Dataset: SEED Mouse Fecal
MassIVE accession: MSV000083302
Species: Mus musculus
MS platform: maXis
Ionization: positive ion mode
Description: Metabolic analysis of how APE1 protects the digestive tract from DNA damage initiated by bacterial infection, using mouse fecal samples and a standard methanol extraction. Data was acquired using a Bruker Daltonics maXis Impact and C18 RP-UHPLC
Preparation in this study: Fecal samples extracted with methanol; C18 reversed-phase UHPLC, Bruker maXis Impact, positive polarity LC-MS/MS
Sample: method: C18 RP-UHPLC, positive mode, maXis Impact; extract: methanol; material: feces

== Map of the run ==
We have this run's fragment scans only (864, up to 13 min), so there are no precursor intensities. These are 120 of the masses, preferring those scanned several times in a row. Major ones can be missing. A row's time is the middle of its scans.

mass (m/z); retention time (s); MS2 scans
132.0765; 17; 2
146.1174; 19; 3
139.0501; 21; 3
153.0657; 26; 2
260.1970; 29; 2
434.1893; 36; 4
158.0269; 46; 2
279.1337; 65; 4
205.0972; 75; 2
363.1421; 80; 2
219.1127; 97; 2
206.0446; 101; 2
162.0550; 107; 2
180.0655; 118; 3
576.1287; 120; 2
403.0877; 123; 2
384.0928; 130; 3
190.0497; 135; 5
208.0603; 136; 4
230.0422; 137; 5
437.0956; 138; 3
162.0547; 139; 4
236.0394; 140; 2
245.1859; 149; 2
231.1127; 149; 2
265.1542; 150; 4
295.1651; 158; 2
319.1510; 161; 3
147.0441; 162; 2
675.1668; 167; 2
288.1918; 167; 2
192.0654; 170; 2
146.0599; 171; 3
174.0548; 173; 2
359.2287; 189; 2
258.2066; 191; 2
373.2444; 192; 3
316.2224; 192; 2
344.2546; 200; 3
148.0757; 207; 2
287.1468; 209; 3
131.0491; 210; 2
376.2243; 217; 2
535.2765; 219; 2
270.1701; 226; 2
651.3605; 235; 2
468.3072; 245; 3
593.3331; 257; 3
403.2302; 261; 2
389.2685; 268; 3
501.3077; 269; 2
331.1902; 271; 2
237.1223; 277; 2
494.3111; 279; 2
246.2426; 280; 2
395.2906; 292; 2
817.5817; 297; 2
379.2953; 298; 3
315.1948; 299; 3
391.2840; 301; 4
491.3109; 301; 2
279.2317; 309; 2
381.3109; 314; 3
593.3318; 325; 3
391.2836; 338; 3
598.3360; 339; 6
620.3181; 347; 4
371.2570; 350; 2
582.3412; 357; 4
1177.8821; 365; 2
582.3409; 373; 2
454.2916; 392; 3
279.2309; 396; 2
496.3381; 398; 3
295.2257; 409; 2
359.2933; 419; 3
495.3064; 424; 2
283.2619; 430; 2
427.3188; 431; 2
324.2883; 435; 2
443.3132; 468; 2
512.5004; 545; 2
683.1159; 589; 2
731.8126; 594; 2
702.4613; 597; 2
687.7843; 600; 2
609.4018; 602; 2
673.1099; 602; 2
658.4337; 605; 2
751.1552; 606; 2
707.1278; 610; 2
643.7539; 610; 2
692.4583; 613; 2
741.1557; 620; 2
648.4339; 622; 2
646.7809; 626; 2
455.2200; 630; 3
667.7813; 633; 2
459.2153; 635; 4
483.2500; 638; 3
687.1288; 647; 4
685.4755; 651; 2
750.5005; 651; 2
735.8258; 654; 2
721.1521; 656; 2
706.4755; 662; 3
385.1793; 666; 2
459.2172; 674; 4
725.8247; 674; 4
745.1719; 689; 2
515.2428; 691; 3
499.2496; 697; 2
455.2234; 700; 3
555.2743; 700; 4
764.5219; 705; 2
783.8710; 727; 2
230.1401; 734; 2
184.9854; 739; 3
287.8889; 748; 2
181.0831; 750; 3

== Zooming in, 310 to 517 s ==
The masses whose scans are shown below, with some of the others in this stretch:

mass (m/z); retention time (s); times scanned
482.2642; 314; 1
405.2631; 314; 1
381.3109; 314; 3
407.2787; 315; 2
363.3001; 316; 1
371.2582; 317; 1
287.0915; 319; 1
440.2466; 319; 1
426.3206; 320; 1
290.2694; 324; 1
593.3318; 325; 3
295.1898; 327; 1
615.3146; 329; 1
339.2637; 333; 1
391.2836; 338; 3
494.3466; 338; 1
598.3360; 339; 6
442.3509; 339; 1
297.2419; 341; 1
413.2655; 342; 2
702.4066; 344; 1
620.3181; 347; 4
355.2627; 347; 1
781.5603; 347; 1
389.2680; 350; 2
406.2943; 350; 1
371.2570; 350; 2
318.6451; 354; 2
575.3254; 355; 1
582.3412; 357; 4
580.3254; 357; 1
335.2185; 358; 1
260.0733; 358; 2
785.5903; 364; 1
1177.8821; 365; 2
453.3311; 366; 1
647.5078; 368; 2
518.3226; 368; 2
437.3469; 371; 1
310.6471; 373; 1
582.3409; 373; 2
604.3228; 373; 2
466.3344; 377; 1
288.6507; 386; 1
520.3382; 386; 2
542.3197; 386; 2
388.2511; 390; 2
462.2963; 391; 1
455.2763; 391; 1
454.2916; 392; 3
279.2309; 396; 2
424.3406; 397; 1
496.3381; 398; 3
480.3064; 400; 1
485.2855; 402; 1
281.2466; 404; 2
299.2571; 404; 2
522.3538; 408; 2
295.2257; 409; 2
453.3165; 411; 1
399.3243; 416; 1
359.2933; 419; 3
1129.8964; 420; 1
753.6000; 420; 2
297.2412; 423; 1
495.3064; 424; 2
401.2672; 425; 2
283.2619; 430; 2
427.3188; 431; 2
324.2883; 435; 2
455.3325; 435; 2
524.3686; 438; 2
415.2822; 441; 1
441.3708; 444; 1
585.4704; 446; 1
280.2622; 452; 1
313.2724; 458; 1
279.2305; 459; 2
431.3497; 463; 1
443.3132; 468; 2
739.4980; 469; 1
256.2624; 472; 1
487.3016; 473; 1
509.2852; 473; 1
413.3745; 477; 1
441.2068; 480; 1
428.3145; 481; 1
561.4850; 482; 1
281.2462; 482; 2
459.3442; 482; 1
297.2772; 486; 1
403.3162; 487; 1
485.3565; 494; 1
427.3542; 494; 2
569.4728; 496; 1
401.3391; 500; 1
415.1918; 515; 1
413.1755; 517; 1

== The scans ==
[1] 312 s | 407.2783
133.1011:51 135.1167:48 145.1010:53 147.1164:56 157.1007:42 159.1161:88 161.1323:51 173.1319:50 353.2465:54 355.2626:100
Composition C24H39O5+; not identified further. Estimated probability 1.00. Likely class: Steroids and steroid derivatives.
Annotated peaks:
- 353.2465 C24H33O2+
- 173.1319 C13H17+
- 161.1323 C12H17+
- 159.1161 C12H15+
- 157.1007 C12H13+
- 147.1164 C11H15+
- 145.1010 C11H13+
- 135.1167 C10H15+
- 133.1011 C10H13+

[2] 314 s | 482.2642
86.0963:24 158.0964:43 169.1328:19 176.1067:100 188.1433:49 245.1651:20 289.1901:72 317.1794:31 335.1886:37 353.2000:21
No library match. Ranked ion formulas (unconfirmed): C27H36N3O5+, score 0.16. Fragments with one fitting formula: 158.0964 C11H12N+, 86.0963 C5H12N+. Commonly read as 86.0963 (leucine or isoleucine immonium), though other structures fit.

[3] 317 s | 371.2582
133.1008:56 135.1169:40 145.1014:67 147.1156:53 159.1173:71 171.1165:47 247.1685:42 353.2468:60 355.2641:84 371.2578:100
Composition C24H35O3+; not identified further. Estimated probability 0.98. Likely class: Steroids and steroid derivatives. This scan alone may not settle the call.
Annotated peaks:
- 371.2578 C24H35O3+ (precursor)
- 353.2468 C24H33O2+
- 247.1685 C16H23O2+
- 171.1165 C13H15+
- 159.1173 C12H15+
- 147.1156 C11H15+
- 145.1014 C11H13+
- 135.1169 C10H15+
- 133.1008 C10H13+

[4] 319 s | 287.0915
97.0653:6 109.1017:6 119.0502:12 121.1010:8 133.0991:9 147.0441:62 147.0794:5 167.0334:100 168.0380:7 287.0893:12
[M+H]+ of C16H14O5; a weak lead is Sakuranetin, COc1cc(O)c2c(c1)OC(c1ccc(O)cc1)CC2=O or something close to it. This scan alone may not settle the call. Estimated probability 0.59.
Annotated peaks:
- 287.0893 C16H15O5+ (precursor)
- 167.0334 C8H7O4+
- 147.0794 C10H11O+
- 147.0441 C9H7O2+
- 97.0653 C6H9O+

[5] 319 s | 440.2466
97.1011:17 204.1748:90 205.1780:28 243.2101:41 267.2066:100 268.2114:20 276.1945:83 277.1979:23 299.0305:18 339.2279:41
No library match. Formula: undetermined. Fragments with one fitting formula: 97.1011 C7H13+.

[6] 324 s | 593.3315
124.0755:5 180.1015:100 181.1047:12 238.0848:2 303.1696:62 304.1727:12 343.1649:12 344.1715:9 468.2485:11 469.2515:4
[M+H]+ of C33H44N4O6; best candidate, uncertain: Urobilinogen, CCC1=C(C)C(Cc2[nH]c(Cc3[nH]c(CC4NC(=O)C(C)=C4CC)c(C)c3CCC(=O)O)c(CCC(=O)O)c2C)NC1=O. Estimated probability 0.65. Likely class: Tetrapyrroles and derivatives.
Annotated peaks:
- 468.2485 C26H34N3O5+
- 343.1649 C19H23N2O4+
- 303.1696 C17H23N2O3+
- 180.1015 C10H14NO2+
- 124.0755 C7H10NO+
Possible structures for C33H44N4O6 [M+H]+ (probability):
- Urobilinogen, CCC1=C(C)C(Cc2[nH]c(Cc3[nH]c(CC4NC(=O)C(C)=C4CC)c(C)c3CCC(=O)O)c(CCC(=O)O)c2C)NC1=O 65%
- CCC1=C(C)C(Cc2[nH]c(Cc3[nH]c(CC4NC(=O)C(CC)=C4C)c(C)c3CCC(=O)O)c(CCC(=O)O)c2C)NC1=O 6%
- something else 29%

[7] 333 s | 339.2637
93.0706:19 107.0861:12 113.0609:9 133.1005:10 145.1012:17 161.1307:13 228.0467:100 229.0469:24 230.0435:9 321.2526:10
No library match. Formula: undetermined. Fragments with one fitting formula: 145.1012 C11H13+, 133.1005 C10H13+, 107.0861 C8H11+, 93.0706 C7H9+.

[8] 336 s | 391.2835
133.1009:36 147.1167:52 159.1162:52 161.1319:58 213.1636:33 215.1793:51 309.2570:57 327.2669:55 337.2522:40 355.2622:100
Putatively 12-Ketolithocholic acid (C24H38O4, [M+H]+): CC(CCC(=O)O)C1CCC2C3CCC4CC(O)CCC4(C)C3CC(=O)C12C. Compound class: Steroids and steroid derivatives.
Annotated peaks:
- 355.2622 C24H35O2+
- 337.2522 C24H33O+
- 327.2669 C23H35O+
- 309.2570 C23H33+
- 215.1793 C16H23+
- 213.1636 C16H21+
- 161.1319 C12H17+
- 159.1162 C12H15+
- 147.1167 C11H15+
- 133.1009 C10H13+

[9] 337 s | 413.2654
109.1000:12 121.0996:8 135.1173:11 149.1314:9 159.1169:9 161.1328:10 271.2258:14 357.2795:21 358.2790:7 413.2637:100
Elutes with scan 8, and the two masses fit one molecule, C24H38O4, as [M+H]+ there and [M+Na]+ here. So this ion is probably C24H38NaO4+.
Annotated peaks:
- 413.2637 C24H38NaO4+ (precursor)
- 271.2258 C16H31O3+
- 161.1328 C12H17+
- 159.1169 C12H15+
- 149.1314 C11H17+
- 135.1173 C10H15+
- 109.1000 C8H13+
Possible structures for C24H38O4 [M+Na]+ (probability):
- CC(CCC(=O)O)C1CCC2C3CC(=O)C4CC(O)CCC4(C)C3CCC12C 10%
- 7alpha-hydroxy-3-oxo-5beta-cholan-24-oate, CC(CCC(=O)O)C1CCC2C3C(O)CC4CC(=O)CCC4(C)C3CCC12C 8%
- Apocholic acid, CC(CCC(=O)O)C1CCC2=C3CCC4CC(O)CCC4(C)C3CC(O)C21C 8%
- something else 74%

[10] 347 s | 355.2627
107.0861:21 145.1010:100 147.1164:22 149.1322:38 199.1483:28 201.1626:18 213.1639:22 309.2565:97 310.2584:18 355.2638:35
Composition C24H35O2+; not identified further. Estimated probability 1.00. Likely class: Steroids and steroid derivatives. Possibly formed in the source.
Annotated peaks:
- 355.2638 C24H35O2+ (precursor)
- 309.2565 C23H33+
- 213.1639 C16H21+
- 201.1626 C15H21+
- 199.1483 C15H19+
- 149.1322 C11H17+
- 147.1164 C11H15+
- 145.1010 C11H13+
- 107.0861 C8H11+

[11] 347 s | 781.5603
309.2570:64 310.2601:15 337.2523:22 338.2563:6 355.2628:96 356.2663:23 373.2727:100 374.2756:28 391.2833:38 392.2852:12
Composition C48H77O8+; not identified further. Estimated probability 1.00. Likely class: Steroids and steroid derivatives.
Annotated peaks:
- 391.2833 C24H39O4+
- 373.2727 C24H37O3+
- 355.2628 C24H35O2+
- 337.2523 C24H33O+
- 309.2570 C23H33+

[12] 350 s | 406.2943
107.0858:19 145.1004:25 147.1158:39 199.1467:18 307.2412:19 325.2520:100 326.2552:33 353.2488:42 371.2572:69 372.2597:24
Ion C24H40NO4+, likely [M+NH4]+ of C24H36O4; structure open. Estimated probability 0.94. Likely class: Steroids and steroid derivatives.
Annotated peaks:
- 371.2572 C24H35O3+
- 353.2488 C24H33O2+
- 325.2520 C23H33O+
- 307.2412 C23H31+
- 199.1467 C15H19+
- 147.1158 C11H15+
- 145.1004 C11H13+
- 107.0858 C8H11+
Possible structures for C24H36O4 [M+NH4]+ (probability):
- 3,12-Diketocholanic acid, CC(CCC(=O)O)C1CCC2C3CCC4CC(=O)CCC4(C)C3CC(=O)C12C 45%
- 3,7-Diketocholanic acid, CC(CCC(=O)O)C1CCC2C3C(=O)CC4CC(=O)CCC4(C)C3CCC12C 7%
- something else 48%

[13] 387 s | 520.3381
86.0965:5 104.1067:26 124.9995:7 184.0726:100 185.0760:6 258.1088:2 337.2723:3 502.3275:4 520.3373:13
LPC 18:2, C26H50NO7P, [M+H]+; lysophosphatidylcholine by its class-specific fragments. The chain is known only by its carbons and double bonds.
Annotated peaks:
- 520.3373 C26H51NO7P+ (precursor)
- 184.0726 C5H15NO4P+
- 124.9995 C2H6O4P+
- 104.1067 C5H14NO+
- 86.0965 C5H12N+

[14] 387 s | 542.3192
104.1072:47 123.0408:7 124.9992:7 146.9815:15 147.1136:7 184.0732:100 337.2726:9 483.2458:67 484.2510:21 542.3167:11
Elutes with scan 13, and together they fit one molecule, C26H50NO7P, as [M+H]+ there and [M+Na]+ here. So this ion is probably C26H50NNaO7P+.
Annotated peaks:
- 542.3167 C26H50NNaO7P+ (precursor)
- 483.2458 C23H41NaO7P+
- 146.9815 C2H5NaO4P+
- 123.0408 C5H8NaO2+
- 104.1072 C5H14NO+

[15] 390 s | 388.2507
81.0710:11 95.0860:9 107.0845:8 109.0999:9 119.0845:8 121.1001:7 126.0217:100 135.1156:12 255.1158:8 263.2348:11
Tentative: FA 18:2 amide of taurine (C20H37NO4S, [M+H]+). The chain is known only by its carbons and double bonds. Compound class: N-acyl amide.
Annotated peaks:
- 263.2348 C18H31O+
- 135.1156 C10H15+
- 126.0217 C2H8NO3S+
- 121.1001 C9H13+
- 119.0845 C9H11+
- 109.0999 C8H13+
- 107.0845 C8H11+
- 95.0860 C7H11+

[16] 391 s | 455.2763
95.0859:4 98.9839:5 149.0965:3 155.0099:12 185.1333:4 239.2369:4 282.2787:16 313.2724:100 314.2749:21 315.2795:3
Ion C21H44O8P+, likely [M+H]+ of C21H43O8P; structure open. Estimated probability 0.96. Likely class: Glycerophospholipids.
Annotated peaks:
- 313.2724 C19H37O3+
- 155.0099 C3H8O5P+
- 98.9839 H4O4P+
Possible structures for C21H43O8P [M+H]+ (probability):
- CCCCCCCCCCCCCCCC(=O)OCC(O)COP(=O)(O)OCCO (in silico) 18%
- CCCCCCCCCCCCCC(=O)OCC(O)COP(=O)(O)OCC(O)CC 7%
- CCCCCCCCCCCCCCCC(=O)OCC(COP(=O)(O)O)OCCO 5%
- something else 70%

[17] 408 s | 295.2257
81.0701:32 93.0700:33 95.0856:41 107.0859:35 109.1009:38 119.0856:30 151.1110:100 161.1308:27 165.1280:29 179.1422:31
Ion C18H31O3+, likely [M+H]+ of C18H30O3; structure open. Estimated probability 0.93.
Annotated peaks:
- 179.1422 C12H19O+
- 165.1280 C11H17O+
- 151.1110 C10H15O+
- 119.0856 C9H11+
- 109.1009 C8H13+
- 107.0859 C8H11+
- 95.0856 C7H11+
- 93.0700 C7H9+
- 81.0701 C6H9+

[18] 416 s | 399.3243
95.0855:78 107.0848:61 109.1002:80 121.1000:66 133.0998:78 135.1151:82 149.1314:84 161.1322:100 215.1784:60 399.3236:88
Composition C27H43O2+; not identified further. Estimated probability 1.00. Likely class: Steroids and steroid derivatives.
Annotated peaks:
- 399.3236 C27H43O2+ (precursor)
- 215.1784 C16H23+
- 161.1322 C12H17+
- 149.1314 C11H17+
- 133.0998 C10H13+
- 121.1000 C9H13+
- 109.1002 C8H13+
- 107.0848 C8H11+
- 95.0855 C7H11+

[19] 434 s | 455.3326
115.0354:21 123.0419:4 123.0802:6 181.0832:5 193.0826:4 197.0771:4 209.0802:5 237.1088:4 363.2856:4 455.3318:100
Best ion formula, uncertain: C24H48NaO6+. This scan alone may not settle the call. Estimated probability 0.71.
Annotated peaks:
- 455.3318 C24H48NaO6+ (precursor)
- 363.2856 C21H40NaO3+
- 197.0771 C8H14NaO4+
- 181.0832 C8H14NaO3+
- 123.0802 C8H11O+
- 123.0419 C5H8NaO2+
- 115.0354 C3H8NaO3+

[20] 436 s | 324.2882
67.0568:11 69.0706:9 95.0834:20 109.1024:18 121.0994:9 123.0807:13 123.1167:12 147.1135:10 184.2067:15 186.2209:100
Best ion formula, uncertain: C20H38NO2+. This scan alone may not settle the call. Estimated probability 0.74.
Annotated peaks:
- 186.2209 C12H28N+
- 184.2067 C12H26N+
- 123.1167 C9H15+
- 123.0807 C8H11O+
- 69.0706 C5H9+

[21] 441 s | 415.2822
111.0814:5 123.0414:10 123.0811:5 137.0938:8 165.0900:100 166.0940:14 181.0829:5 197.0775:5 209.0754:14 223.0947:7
Composition C24H40NaO4+; not identified further. Another ion of the same compound would help confirm this. Estimated probability 0.92.
Annotated peaks:
- 197.0775 C8H14NaO4+
- 181.0829 C8H14NaO3+
- 165.0900 C10H13O2+
- 137.0938 C7H14NaO+
- 123.0811 C8H11O+
- 123.0414 C5H8NaO2+

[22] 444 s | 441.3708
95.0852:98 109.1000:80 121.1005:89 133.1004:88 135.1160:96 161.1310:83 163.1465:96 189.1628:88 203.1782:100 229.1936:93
Composition C30H49O2+; not identified further. Estimated probability 1.00. Likely class: Prenol lipids.
Annotated peaks:
- 229.1936 C17H25+
- 203.1782 C15H23+
- 189.1628 C14H21+
- 161.1310 C12H17+
- 135.1160 C10H15+
- 133.1004 C10H13+
- 121.1005 C9H13+
- 109.1000 C8H13+
- 95.0852 C7H11+

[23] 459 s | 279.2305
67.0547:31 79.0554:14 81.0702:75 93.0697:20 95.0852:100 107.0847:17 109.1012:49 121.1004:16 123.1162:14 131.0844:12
Probably FA 18:3, C18H30O2, as [M+H]+. Estimated probability 0.82.
Annotated peaks:
- 131.0844 C10H11+
- 123.1162 C9H15+
- 121.1004 C9H13+
- 109.1012 C8H13+
- 107.0847 C8H11+
- 95.0852 C7H11+
- 93.0697 C7H9+
- 81.0702 C6H9+
- 67.0547 C5H7+

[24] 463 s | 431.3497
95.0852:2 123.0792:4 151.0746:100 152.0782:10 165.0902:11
Ion C28H47O3+, likely [M+H]+ of C28H46O3; structure open. Estimated probability 0.81. Likely class: Prenol lipids.
Annotated peaks:
- 165.0902 C10H13O2+
- 151.0746 C9H11O2+
- 123.0792 C8H11O+
Possible structures for C28H46O3 [M+H]+ (probability):
- Cc1c(O)cc2c(c1C)OC(C)(C(=O)CCC(C)CCCC(C)CCCC(C)C)CC2 (in silico) 8%
- Cc1c(O)cc2c(c1C)OC(C)(CCCC(C)CCCC(C)CCCC(C)C)CC2=O 4%
- something else 88%

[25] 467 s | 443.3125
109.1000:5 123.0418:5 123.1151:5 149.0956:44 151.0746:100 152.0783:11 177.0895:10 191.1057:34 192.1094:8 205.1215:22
[M+H]+ of C28H42O4; a weak lead is CC(=CCCC1(C)CCc2c(C)c(O)cc(C)c2O1)CCC=C(C)CCCC(C)C(=O)O or something close to it. Estimated probability 0.52. Likely class: Prenol lipids.
Annotated peaks:
- 205.1215 C13H17O2+
- 191.1057 C12H15O2+
- 177.0895 C11H13O2+
- 151.0746 C9H11O2+
- 149.0956 C10H13O+
- 109.1000 C8H13+
Possible structures for C28H42O4 [M+H]+ (probability):
- CC(=CCCC1(C)CCc2c(C)c(O)cc(C)c2O1)CCC=C(C)CCCC(C)C(=O)O 8%
- COc1cc(C)c2c(c1)CCC(C)(CCC=C(C)CCC=C(C)CCCC(C)C(=O)O)O2 8%
- CC(=CCCC1(C)CCc2cc(O)c(C)c(C)c2O1)CCC=C(C)CCCC(C)C(=O)O (in silico) 7%
- COC(=O)C(C)CCCC(C)=CCCC(C)=CCCC1(C)CCc2cc(O)cc(C)c2O1 4%
- something else 73%

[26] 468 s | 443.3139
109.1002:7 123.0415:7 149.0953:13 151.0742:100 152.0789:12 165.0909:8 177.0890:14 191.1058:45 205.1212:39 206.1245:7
[M+H]+ of C28H42O4; a weak lead is CC(=CCCC1(C)CCc2c(C)c(O)cc(C)c2O1)CCC=C(C)CCCC(C)C(=O)O or something close to it. Estimated probability 0.52. Likely class: Prenol lipids.
Annotated peaks:
- 205.1212 C13H17O2+
- 191.1058 C12H15O2+
- 165.0909 C10H13O2+
- 151.0742 C9H11O2+
- 149.0953 C10H13O+
- 109.1002 C8H13+
Possible structures for C28H42O4 [M+H]+ (probability):
- CC(=CCCC1(C)CCc2c(C)c(O)cc(C)c2O1)CCC=C(C)CCCC(C)C(=O)O 8%
- COc1cc(C)c2c(c1)CCC(C)(CCC=C(C)CCC=C(C)CCCC(C)C(=O)O)O2 8%
- CC(=CCCC1(C)CCc2cc(O)c(C)c(C)c2O1)CCC=C(C)CCCC(C)C(=O)O (in silico) 7%
- COC(=O)C(C)CCCC(C)=CCCC(C)=CCCC1(C)CCc2cc(O)cc(C)c2O1 4%
- something else 73%

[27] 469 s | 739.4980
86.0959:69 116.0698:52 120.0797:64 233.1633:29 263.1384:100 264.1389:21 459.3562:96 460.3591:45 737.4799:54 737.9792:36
Ion C42H67N4O7+, likely [M+H]+ of C42H66N4O7; structure open. Estimated probability 0.94. Likely class: Carboxylic acids and derivatives.
Annotated peaks:
- 263.1384 C14H19N2O3+
- 233.1633 C14H21N2O+
- 120.0797 C8H10N+
- 116.0698 C5H10NO2+
- 86.0959 C5H12N+

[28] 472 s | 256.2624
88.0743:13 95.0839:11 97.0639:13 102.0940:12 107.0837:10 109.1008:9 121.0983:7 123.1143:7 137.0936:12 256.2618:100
Composition C16H34NO+; not identified further. This scan alone may not settle the call.

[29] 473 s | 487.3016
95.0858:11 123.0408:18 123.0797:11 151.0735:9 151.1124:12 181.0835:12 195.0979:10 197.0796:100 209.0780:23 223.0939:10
Best ion formula, uncertain: C29H43O6+. This scan alone may not settle the call. Estimated probability 0.81.
Annotated peaks:
- 197.0796 C10H13O4+
- 151.1124 C10H15O+
- 123.0797 C8H11O+
- 95.0858 C7H11+

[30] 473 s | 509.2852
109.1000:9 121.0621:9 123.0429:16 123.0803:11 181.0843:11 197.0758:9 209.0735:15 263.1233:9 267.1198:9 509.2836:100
Best ion formula, uncertain: C29H42NaO6+. Another ion of the same compound would help confirm this. Estimated probability 0.76.
Annotated peaks:
- 509.2836 C29H42NaO6+ (precursor)
- 267.1198 C12H20NaO5+
- 263.1233 C13H20NaO4+
- 123.0803 C8H11O+
- 123.0429 C7H7O2+
- 121.0621 C6H10NaO+
- 109.1000 C8H13+

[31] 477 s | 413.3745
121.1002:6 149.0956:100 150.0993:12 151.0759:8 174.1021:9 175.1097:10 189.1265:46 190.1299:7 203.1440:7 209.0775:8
Likely alpha-Tocopherol, Cc1c(C)c2c(c(C)c1O)CCC(C)(CCCC(C)CCCC(C)CCCC(C)C)O2 or a close isomer (C29H50O2, [M+H-H2O]+). This scan alone may not settle the call. Estimated probability 0.84.
Annotated peaks:
- 203.1440 C14H19O+
- 189.1265 C13H17O+
- 149.0956 C10H13O+
- 121.1002 C9H13+

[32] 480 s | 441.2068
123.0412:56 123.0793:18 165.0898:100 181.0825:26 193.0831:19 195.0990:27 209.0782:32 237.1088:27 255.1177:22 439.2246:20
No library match. Formula: undetermined.

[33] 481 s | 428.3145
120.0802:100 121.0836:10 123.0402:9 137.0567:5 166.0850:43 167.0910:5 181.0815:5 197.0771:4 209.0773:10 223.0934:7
Ion C27H42NO3+, likely [M+H]+ of C27H41NO3; structure open. Estimated probability 0.97. Likely class: Carboxylic acids and derivatives.
Annotated peaks:
- 166.0850 C9H12NO2+
- 120.0802 C8H10N+

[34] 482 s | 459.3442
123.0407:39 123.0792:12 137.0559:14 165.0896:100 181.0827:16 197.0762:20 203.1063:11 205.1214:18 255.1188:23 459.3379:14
Best ion formula, uncertain: C29H47O4+.

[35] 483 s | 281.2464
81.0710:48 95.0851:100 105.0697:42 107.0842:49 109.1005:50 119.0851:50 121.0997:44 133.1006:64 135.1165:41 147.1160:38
Tentatively the lipid FA 18:1;O (C18H34O3, [M+H-H2O]+). Estimated probability 0.56.
Annotated peaks:
- 147.1160 C11H15+
- 135.1165 C10H15+
- 133.1006 C10H13+
- 119.0851 C9H11+
- 109.1005 C8H13+
- 107.0842 C8H11+
- 105.0697 C8H9+
- 95.0851 C7H11+

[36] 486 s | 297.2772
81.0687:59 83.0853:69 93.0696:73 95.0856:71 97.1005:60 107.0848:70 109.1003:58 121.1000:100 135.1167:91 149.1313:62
Ion C19H37O2+, likely [M+H]+ of C19H36O2; structure open. Estimated probability 0.82. Likely class: Fatty Acyls.
Annotated peaks:
- 149.1313 C11H17+
- 135.1167 C10H15+
- 121.1000 C9H13+
- 109.1003 C8H13+
- 107.0848 C8H11+
- 97.1005 C7H13+
- 95.0856 C7H11+
- 93.0696 C7H9+
- 83.0853 C6H11+
- 81.0687 C6H9+

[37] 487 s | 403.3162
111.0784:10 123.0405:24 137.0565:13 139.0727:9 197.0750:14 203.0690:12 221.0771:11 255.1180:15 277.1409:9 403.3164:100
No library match. Formula: undetermined.

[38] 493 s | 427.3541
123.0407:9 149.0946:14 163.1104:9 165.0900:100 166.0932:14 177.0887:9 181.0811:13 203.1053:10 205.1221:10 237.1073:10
Best ion formula, uncertain: C29H47O2+. Estimated probability 0.54. Likely class: Prenol lipids.
Annotated peaks:
- 205.1221 C13H17O2+
- 203.1053 C13H15O2+
- 165.0900 C10H13O2+
- 163.1104 C11H15O+
Possible structures for C29H46O2 [M+H]+ (probability):
- CC(C)=CCCC(C)=CCCC(C)CCCC1(C)CCc2c(C)c(O)c(C)c(C)c2O1 14%
- Cc1c(C)c2c(c(C)c1O)CCC(C)(CCCC(C)CC=CC(C)C=CCC(C)C)O2 3%
- something else 83%

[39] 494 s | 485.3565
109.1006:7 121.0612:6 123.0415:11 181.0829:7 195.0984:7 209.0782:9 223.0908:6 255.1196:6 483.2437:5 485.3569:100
Best ion formula, uncertain: C29H50NaO4+. Another ion of the same compound would help confirm this. Estimated probability 0.63.
Annotated peaks:
- 485.3569 C29H50NaO4+ (precursor)
- 209.0782 C9H14NaO4+
- 195.0984 C9H16NaO3+
- 181.0829 C8H14NaO3+
- 123.0415 C5H8NaO2+
- 121.0612 C6H10NaO+
- 109.1006 C8H13+

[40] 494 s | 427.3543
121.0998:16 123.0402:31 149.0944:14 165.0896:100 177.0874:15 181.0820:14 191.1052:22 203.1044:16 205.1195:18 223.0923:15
Best ion formula, uncertain: C29H47O2+. Estimated probability 0.56.
Annotated peaks:
- 191.1052 C12H15O2+
- 165.0896 C10H13O2+
- 121.0998 C9H13+

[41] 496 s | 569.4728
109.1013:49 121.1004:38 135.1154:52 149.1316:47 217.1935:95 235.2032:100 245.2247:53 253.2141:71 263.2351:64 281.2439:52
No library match. Formula: undetermined. Fragments with one fitting formula: 149.1316 C11H17+, 121.1004 C9H13+, 109.1013 C8H13+.

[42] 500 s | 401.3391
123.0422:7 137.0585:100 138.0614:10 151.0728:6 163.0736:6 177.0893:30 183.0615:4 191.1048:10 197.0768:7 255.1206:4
Best ion formula, uncertain: C27H45O2+. This scan alone may not settle the call. Estimated probability 0.74.
Annotated peaks:
- 137.0585 C8H9O2+

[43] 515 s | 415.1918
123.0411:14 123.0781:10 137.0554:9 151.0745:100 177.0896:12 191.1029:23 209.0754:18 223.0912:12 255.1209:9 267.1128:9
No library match. Formula: undetermined.

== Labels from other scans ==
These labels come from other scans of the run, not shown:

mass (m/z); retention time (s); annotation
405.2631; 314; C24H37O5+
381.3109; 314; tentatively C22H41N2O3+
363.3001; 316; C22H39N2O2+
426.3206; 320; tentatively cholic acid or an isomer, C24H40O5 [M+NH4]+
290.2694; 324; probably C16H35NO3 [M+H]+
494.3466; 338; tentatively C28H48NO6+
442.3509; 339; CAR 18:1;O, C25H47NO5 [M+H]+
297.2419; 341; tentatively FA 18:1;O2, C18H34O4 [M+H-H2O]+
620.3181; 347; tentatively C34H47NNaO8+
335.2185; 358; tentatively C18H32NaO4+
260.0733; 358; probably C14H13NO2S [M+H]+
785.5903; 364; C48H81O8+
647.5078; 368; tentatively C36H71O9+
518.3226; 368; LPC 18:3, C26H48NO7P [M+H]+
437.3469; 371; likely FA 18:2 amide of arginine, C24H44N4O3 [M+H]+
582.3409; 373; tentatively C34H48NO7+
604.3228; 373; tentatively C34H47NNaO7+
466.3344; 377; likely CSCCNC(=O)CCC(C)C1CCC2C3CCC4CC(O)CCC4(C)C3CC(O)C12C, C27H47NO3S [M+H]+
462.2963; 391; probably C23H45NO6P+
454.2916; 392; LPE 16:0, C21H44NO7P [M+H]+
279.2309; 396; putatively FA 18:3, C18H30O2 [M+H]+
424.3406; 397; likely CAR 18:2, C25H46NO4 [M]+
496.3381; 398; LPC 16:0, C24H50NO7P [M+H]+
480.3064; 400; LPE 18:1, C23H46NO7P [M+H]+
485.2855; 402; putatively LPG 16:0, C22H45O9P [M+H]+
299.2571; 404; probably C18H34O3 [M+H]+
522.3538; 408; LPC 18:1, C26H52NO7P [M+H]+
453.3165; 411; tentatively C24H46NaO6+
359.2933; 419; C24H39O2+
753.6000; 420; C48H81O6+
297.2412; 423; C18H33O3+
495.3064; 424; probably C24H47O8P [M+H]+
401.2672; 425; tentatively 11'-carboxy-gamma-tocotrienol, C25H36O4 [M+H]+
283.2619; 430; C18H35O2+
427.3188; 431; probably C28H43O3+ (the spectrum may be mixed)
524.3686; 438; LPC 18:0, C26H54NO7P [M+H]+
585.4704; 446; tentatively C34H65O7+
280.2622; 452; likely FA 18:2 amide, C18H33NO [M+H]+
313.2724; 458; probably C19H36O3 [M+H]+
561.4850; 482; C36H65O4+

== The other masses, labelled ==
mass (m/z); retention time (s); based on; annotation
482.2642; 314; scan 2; unknown
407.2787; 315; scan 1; C24H39O5+
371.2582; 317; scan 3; probably C24H35O3+
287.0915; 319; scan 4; tentatively Sakuranetin or an isomer, C16H14O5 [M+H]+
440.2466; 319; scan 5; unknown
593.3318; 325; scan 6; tentatively Urobilinogen, C33H44N4O6 [M+H]+
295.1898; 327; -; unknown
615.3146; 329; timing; probably [M+Na]+ of the molecule that gives 593.3318 (tentatively Urobilinogen)
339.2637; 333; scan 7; unknown
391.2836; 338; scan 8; putatively 12-Ketolithocholic acid, C24H38O4 [M+H]+
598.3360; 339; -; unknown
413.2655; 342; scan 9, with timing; probably [M+Na]+ of the molecule that gives 391.2836 (putatively 12-Ketolithocholic acid)
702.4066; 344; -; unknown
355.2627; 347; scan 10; C24H35O2+
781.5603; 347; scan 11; C48H77O8+
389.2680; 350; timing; probably [M+H]+ of the molecule that gives 406.2943 (C24H36O4)
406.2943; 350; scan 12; probably C24H36O4 [M+NH4]+
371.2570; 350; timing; probably [M+H-H2O]+ of the molecule that gives 406.2943 (C24H36O4)
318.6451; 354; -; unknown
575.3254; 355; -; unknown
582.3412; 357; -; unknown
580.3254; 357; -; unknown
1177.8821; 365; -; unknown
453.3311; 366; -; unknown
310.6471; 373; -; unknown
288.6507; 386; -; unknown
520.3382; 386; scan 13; LPC 18:2, C26H50NO7P [M+H]+
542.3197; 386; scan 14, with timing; probably [M+Na]+ of the molecule that gives 520.3382 (LPC 18:2)
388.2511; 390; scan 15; tentatively FA 18:2 amide of taurine or an isomer, C20H37NO4S [M+H]+
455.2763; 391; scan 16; probably C21H43O8P [M+H]+
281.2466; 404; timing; probably [M+H-H2O]+ of the molecule that gives 299.2571 (C18H34O3)
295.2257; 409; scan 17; probably C18H30O3 [M+H]+
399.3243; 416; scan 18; C27H43O2+
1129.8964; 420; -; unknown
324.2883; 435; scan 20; tentatively C20H38NO2+
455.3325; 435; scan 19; tentatively C24H48NaO6+
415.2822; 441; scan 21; probably C24H40NaO4+
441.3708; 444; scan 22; C30H49O2+
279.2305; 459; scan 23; likely FA 18:3, C18H30O2 [M+H]+
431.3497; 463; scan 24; probably C28H46O3 [M+H]+
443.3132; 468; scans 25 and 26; tentatively CC(=CCCC1(C)CCc2c(C)c(O)cc(C)c2O1)CCC=C(C)CCCC(C)C(=O)O or an isomer, C28H42O4 [M+H]+
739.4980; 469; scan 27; probably C42H66N4O7 [M+H]+
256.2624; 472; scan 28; probably C16H34NO+
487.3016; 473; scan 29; tentatively C29H43O6+
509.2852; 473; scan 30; tentatively C29H42NaO6+
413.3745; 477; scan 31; likely alpha-Tocopherol or an isomer, C29H50O2 [M+H-H2O]+
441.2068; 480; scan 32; unknown
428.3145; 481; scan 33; probably C27H41NO3 [M+H]+
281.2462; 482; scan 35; tentatively FA 18:1;O, C18H34O3 [M+H-H2O]+
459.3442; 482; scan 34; tentatively C29H47O4+
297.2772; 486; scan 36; probably C19H36O2 [M+H]+
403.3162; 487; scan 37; unknown
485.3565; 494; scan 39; tentatively C29H50NaO4+
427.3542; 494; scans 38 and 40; tentatively C29H47O2+
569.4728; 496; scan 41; unknown
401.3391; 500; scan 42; tentatively C27H45O2+
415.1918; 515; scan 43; unknown
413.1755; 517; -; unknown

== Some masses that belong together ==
- At 325 s, 2 masses probably come from one molecule, tentatively Urobilinogen (C33H44N4O6): 593.3318 [M+H]+ and 615.3146 [M+Na]+.
- At 338 s, 2 masses probably come from one molecule, putatively 12-Ketolithocholic acid (C24H38O4): 391.2836 [M+H]+ and 413.2655 [M+Na]+.
- At 350 s, 3 masses probably come from one molecule, C24H36O4: 406.2943 [M+NH4]+, 389.2680 [M+H]+ and 371.2570 [M+H-H2O]+.
- At 386 s, 2 masses probably come from one molecule, LPC 18:2 (C26H50NO7P): 520.3382 [M+H]+ and 542.3197 [M+Na]+.
- At 404 s, 2 masses probably come from one molecule, C18H34O3: 299.2571 [M+H]+ and 281.2466 [M+H-H2O]+.